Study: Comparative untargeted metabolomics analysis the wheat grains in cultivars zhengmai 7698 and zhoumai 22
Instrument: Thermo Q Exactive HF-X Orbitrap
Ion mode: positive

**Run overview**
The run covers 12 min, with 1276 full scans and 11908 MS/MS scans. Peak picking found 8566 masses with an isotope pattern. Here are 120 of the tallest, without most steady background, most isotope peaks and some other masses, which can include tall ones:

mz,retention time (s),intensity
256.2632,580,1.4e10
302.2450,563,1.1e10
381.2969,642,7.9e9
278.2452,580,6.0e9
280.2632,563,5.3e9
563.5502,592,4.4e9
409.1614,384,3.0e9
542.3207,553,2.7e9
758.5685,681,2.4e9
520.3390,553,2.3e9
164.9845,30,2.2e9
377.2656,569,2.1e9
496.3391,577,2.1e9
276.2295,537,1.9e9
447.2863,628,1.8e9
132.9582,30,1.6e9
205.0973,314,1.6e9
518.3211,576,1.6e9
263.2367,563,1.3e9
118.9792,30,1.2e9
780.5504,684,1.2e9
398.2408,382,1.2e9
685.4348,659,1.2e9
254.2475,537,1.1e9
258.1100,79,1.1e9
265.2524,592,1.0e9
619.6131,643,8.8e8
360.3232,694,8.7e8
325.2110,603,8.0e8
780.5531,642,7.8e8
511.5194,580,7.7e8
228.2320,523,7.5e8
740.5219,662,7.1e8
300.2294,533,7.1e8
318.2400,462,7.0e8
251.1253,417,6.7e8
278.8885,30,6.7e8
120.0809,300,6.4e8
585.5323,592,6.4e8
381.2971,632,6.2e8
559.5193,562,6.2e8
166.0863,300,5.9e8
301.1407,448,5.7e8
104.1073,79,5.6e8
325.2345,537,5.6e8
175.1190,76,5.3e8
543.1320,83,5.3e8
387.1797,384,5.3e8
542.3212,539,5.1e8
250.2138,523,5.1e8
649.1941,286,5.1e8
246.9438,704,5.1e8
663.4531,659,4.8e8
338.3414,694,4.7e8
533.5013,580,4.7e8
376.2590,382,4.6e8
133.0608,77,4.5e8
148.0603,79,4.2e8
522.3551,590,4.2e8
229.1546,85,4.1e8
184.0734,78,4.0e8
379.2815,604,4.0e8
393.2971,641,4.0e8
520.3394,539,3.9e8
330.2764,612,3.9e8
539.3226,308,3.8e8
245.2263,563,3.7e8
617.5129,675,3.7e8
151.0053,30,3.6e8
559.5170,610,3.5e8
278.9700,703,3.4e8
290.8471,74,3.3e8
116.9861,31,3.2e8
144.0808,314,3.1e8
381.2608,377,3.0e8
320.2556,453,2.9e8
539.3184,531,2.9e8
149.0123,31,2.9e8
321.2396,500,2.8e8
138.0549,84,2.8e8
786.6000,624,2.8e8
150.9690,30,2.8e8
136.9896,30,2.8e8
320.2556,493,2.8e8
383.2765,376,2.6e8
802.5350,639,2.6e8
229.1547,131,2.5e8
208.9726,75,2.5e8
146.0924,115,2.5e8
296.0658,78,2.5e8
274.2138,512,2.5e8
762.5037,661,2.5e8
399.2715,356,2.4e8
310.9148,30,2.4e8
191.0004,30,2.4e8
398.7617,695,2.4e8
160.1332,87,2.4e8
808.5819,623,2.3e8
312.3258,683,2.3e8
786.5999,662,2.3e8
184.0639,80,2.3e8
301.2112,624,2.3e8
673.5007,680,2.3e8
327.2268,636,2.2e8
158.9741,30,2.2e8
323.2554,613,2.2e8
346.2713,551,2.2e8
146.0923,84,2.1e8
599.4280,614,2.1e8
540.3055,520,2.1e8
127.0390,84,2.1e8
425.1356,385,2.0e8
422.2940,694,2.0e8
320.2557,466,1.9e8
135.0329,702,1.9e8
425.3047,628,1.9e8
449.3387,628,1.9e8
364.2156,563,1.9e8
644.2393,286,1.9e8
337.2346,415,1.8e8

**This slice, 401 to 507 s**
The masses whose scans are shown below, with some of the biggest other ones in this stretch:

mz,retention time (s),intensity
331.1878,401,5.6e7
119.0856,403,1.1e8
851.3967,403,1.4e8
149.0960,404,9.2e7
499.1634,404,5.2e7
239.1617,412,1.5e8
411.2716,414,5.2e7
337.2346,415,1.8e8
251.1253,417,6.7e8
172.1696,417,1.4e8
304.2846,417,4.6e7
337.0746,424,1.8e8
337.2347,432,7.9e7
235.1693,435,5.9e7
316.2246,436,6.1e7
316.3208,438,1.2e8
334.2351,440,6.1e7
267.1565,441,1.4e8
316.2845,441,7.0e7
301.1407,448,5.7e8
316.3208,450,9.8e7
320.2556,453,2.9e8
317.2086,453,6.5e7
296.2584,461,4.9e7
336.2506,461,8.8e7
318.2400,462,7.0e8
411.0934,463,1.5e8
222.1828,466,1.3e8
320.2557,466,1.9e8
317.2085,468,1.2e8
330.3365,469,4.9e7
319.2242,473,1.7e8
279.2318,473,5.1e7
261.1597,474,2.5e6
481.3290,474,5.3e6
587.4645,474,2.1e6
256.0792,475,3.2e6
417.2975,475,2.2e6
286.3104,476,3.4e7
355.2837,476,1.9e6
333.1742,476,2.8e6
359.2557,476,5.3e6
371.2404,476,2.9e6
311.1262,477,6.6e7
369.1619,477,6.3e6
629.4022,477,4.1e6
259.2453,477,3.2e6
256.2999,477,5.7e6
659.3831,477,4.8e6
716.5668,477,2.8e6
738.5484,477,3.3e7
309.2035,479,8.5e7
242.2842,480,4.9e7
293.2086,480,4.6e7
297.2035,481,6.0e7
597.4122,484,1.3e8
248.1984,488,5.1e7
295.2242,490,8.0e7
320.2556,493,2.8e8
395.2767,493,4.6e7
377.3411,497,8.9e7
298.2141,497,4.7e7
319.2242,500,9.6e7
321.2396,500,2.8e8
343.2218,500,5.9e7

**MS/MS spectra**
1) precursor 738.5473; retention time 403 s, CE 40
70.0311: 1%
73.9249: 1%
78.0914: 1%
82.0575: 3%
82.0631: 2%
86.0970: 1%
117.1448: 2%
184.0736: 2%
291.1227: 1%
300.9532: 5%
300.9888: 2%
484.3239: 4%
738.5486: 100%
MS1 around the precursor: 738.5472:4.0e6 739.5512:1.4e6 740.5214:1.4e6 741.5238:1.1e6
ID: Level 3: PC O-34:5 | C42H76NO7P | [M+H]+.

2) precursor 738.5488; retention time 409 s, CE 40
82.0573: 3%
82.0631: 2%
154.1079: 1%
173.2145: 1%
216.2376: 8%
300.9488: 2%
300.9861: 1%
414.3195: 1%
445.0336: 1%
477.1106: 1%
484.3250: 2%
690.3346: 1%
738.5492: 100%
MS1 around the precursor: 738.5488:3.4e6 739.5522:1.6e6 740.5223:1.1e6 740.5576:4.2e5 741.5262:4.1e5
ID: Tentative composition C40H77NNaO9+. This scan alone may not settle the call.

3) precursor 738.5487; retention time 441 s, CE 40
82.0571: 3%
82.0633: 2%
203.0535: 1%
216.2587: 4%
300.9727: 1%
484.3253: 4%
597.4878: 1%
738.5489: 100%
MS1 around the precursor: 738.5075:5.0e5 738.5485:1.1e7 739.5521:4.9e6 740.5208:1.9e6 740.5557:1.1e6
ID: Likely the lipid HexCer 34:1;O3 (C40H77NO9, [M+Na]+). This scan alone may not settle the call.

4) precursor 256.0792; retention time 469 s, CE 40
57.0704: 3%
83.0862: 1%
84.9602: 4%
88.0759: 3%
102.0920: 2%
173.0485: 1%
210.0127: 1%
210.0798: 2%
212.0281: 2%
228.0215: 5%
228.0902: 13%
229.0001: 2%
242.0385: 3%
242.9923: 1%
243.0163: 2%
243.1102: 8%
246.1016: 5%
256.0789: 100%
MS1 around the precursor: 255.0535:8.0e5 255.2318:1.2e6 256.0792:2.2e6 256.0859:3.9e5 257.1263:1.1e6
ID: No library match. No confident formula. By mass alone: 102.0920 C5H12NO+, 88.0759 C4H10NO+, 57.0704 C4H9+.

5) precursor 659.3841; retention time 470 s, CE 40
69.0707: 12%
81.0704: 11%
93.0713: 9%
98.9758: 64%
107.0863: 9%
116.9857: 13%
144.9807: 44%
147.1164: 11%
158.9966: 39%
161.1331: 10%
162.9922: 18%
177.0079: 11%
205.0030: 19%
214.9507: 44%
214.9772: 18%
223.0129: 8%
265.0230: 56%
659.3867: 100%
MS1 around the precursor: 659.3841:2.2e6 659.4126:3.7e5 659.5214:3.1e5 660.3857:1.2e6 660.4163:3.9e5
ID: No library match. No confident formula. By mass alone: 161.1331 C12H17+, 107.0863 C8H11+, 81.0704 C6H9+, 69.0707 C5H9+.

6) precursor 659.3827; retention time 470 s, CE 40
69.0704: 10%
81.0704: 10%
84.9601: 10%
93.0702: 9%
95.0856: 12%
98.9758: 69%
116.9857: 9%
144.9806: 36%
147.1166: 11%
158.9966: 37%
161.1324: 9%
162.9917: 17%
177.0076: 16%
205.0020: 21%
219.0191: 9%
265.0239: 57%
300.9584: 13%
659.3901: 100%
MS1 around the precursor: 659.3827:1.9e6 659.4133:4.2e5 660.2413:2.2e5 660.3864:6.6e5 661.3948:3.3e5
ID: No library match. No confident formula. By mass alone: 147.1166 C11H15+, 95.0856 C7H11+, 93.0702 C7H9+, 81.0704 C6H9+, 69.0704 C5H9+.

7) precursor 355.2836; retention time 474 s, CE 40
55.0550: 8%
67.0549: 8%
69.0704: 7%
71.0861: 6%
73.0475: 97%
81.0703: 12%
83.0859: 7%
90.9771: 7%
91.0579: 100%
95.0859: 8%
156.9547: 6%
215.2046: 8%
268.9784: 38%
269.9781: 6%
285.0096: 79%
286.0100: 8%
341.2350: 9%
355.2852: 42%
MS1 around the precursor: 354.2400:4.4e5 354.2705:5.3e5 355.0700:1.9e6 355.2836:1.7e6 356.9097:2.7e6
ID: Reads as siloxane background ion. The spectrum may be mixed.

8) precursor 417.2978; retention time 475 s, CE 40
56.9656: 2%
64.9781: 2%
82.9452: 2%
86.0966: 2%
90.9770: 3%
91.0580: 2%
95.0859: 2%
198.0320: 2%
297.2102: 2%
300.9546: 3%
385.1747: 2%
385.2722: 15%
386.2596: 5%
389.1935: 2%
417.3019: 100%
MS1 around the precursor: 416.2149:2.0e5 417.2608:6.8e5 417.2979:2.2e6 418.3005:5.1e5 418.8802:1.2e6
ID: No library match. No confident formula. Losses from the precursor: CH4O to 385.2722. By mass alone: 95.0859 C7H11+, 86.0966 C5H12N+. Commonly read as 86.0966 (leucine or isoleucine immonium), though other structures fit.

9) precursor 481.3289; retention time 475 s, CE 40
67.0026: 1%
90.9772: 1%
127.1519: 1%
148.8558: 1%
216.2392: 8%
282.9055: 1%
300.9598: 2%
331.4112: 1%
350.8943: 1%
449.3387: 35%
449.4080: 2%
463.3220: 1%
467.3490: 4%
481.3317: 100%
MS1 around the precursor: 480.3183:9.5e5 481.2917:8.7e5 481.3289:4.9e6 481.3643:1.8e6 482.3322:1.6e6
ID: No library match. Formula candidates: C24H50O7P+, score 0.77. If right, neutral C24H49O7P, [M+H]+.

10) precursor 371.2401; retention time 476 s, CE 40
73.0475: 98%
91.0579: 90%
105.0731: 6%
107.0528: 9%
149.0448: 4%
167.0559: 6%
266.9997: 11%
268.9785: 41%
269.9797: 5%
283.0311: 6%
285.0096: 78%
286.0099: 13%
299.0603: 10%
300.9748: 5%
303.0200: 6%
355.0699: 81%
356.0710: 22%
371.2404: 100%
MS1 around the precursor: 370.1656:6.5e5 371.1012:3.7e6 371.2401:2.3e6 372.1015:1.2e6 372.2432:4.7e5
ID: Reads as siloxane background ion. The spectrum may be mixed.

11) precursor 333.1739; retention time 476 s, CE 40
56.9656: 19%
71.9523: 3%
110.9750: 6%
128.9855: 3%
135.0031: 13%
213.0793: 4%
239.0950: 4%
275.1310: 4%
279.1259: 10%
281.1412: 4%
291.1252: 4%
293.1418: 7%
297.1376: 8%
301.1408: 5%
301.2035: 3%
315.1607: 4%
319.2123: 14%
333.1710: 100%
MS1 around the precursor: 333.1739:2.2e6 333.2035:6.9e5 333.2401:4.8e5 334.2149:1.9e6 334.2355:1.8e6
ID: Likely calcium adduct ion: CaC15H32NO2Cl+.

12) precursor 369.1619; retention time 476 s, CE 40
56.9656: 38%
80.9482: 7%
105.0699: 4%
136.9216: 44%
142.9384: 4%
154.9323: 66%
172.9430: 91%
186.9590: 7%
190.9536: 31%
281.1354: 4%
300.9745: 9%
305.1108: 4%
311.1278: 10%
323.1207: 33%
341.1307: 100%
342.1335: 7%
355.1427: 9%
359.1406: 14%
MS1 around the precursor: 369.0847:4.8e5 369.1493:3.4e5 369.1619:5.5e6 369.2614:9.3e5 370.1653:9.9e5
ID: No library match. No confident formula. Losses from the precursor: C2H4 to 341.1307, C2H6O to 323.1207.

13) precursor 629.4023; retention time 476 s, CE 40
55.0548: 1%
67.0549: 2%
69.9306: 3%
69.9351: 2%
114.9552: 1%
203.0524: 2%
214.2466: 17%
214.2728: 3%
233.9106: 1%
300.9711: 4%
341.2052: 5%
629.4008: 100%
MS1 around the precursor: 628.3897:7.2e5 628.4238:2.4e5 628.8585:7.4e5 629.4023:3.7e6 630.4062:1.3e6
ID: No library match. No confident formula. By mass alone: 67.0549 C5H7+, 55.0548 C4H7+.

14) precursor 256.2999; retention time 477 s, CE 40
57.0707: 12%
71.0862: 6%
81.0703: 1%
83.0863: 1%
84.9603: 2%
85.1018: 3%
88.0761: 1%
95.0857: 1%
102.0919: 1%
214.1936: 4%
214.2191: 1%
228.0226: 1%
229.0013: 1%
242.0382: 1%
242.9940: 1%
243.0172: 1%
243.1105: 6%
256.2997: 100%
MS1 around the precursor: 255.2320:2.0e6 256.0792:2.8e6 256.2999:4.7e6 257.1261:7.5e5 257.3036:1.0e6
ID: Tentative composition C17H38N+.

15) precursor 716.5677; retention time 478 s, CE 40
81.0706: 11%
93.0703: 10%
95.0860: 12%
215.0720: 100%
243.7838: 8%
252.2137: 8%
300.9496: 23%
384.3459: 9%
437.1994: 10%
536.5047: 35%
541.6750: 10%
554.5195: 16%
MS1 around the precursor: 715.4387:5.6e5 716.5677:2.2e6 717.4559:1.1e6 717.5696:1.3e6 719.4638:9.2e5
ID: This mass peaks at the same time as that of scan 3, and together they fit one molecule, C40H77NO9, as [M+Na]+ there and [M+H]+ here. The ion is then C40H78NO9+.

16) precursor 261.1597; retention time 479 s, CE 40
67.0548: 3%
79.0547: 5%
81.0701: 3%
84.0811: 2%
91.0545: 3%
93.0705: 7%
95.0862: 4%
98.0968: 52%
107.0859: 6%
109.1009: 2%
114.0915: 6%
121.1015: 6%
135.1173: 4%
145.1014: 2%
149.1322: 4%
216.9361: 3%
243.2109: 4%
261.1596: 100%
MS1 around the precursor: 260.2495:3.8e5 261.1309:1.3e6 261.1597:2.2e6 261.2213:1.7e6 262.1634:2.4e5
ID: Ion C15H21N2O2+, likely [M+H]+ of C15H20N2O2; structure open. The spectrum may be mixed.

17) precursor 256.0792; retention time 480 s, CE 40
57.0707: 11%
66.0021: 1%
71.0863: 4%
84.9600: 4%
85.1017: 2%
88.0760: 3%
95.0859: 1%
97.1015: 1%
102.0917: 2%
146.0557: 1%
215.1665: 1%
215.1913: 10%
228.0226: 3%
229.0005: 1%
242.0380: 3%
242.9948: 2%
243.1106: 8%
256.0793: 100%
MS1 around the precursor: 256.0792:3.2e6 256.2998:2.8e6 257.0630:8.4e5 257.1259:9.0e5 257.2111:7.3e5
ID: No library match. No confident formula. By mass alone: 102.0917 C5H12NO+, 88.0760 C4H10NO+, 71.0863 C5H11+, 57.0707 C4H9+. The spectrum may be mixed.

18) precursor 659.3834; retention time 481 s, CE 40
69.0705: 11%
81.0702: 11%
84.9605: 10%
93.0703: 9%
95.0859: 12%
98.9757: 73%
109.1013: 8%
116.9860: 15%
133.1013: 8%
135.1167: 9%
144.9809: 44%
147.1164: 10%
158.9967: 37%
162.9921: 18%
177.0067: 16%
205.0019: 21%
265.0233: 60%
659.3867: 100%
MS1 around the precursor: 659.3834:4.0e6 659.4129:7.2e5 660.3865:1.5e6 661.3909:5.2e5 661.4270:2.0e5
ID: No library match. No confident formula. By mass alone: 135.1167 C10H15+, 95.0859 C7H11+, 93.0703 C7H9+, 81.0702 C6H9+, 69.0705 C5H9+.

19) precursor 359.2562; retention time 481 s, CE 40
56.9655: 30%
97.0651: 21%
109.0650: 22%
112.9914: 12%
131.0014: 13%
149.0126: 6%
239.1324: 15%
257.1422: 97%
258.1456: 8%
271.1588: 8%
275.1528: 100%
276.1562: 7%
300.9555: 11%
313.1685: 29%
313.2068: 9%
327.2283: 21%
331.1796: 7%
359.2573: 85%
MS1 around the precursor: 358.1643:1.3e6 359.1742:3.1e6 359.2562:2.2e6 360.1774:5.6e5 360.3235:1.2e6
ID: Tentative composition C21H36NaO3+. This ion alone may not settle the call. Much of the strong signal is not assigned to this ion. The spectrum may be mixed.

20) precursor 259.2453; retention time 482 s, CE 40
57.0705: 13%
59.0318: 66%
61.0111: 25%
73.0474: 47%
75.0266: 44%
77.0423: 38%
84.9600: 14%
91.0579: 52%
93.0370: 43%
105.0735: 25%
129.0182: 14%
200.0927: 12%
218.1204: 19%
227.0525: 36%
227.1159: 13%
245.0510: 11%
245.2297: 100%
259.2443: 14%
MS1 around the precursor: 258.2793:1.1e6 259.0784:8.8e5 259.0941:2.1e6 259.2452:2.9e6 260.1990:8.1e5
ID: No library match. No confident formula. By mass alone: 57.0705 C4H9+. The spectrum may be mixed.

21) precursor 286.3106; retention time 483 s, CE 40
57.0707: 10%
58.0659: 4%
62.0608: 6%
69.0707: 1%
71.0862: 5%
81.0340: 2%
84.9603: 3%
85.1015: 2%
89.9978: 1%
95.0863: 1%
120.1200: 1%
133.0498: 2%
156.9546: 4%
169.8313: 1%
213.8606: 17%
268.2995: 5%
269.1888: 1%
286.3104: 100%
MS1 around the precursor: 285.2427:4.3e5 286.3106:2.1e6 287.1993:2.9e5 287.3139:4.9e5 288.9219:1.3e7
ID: Composition C18H40NO+; not identified further.

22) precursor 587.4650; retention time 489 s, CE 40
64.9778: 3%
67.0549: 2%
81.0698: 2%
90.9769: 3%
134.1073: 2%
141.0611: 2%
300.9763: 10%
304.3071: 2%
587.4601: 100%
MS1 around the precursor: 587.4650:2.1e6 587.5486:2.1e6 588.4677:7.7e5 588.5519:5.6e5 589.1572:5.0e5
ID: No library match. No confident formula. By mass alone: 81.0698 C6H9+, 67.0549 C5H7+. The spectrum may be mixed.

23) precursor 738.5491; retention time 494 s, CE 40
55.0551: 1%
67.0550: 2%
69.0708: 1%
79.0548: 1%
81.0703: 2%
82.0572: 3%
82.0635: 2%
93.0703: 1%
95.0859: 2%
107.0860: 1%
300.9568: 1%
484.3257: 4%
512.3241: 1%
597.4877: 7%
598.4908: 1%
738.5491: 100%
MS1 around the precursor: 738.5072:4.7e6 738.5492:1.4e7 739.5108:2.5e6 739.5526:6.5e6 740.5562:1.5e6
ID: Tentatively the lipid HexCer 34:1;O3 (C40H77NO9, [M+Na]+).

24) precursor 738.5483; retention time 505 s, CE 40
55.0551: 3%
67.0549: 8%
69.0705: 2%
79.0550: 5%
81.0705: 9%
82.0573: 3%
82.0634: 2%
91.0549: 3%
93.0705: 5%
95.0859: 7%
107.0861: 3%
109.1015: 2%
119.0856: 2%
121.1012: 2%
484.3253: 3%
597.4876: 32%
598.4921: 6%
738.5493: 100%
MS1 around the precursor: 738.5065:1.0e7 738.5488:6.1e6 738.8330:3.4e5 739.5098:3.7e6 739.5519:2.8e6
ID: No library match. Formula candidates: C40H77NNaO9+, score 0.29. By mass alone: 95.0859 C7H11+, 93.0705 C7H9+, 81.0705 C6H9+, 79.0550 C6H7+, 67.0549 C5H7+. The spectrum may be mixed.

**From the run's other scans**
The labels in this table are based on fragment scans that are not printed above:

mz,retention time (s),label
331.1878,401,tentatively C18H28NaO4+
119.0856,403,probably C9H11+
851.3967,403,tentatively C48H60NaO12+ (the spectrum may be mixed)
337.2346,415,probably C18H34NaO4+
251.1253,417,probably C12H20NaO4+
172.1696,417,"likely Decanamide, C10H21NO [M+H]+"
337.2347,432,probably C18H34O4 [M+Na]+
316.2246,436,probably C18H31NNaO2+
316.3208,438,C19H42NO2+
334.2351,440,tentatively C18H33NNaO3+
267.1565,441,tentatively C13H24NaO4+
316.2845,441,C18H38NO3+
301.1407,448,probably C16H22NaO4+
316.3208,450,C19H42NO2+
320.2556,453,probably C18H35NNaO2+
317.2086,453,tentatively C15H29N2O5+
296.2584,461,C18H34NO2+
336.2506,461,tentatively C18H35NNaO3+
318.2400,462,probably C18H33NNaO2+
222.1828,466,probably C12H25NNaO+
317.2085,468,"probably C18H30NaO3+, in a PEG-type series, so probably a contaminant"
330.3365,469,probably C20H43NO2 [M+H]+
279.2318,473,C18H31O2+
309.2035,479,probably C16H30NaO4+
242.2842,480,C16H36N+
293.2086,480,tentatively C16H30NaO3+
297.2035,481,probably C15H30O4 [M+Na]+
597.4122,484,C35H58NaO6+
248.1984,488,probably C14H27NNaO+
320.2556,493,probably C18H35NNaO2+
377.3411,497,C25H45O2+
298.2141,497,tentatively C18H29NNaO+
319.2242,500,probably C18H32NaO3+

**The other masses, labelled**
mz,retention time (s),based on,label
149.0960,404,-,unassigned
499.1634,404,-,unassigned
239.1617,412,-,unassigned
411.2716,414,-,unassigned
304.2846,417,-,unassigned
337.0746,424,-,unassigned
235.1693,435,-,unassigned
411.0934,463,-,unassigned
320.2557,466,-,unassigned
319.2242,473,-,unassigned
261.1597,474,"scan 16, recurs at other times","probably C15H20N2O2 [M+H]+ (the spectrum may be mixed) (perhaps background, or a peak's tail)"
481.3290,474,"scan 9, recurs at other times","unassigned (perhaps background, or a peak's tail)"
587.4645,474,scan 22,unassigned
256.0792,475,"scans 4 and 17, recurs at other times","unassigned (perhaps background, or a peak's tail)"
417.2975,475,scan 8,unassigned
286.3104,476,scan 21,C18H40NO+
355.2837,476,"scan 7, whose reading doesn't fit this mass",unassigned
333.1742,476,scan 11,probably a calcium adduct ion
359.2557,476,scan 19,tentatively C21H36NaO3+ (the spectrum may be mixed)
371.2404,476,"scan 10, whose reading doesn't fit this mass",unassigned
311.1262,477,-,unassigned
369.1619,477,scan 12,unassigned
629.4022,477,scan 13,unassigned
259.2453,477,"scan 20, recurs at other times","unassigned (perhaps background, or a peak's tail)"
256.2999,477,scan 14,tentatively C17H38N+
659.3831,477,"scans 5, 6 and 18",unassigned
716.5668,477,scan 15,tentatively C40H78NO9+
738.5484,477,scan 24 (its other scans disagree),unassigned
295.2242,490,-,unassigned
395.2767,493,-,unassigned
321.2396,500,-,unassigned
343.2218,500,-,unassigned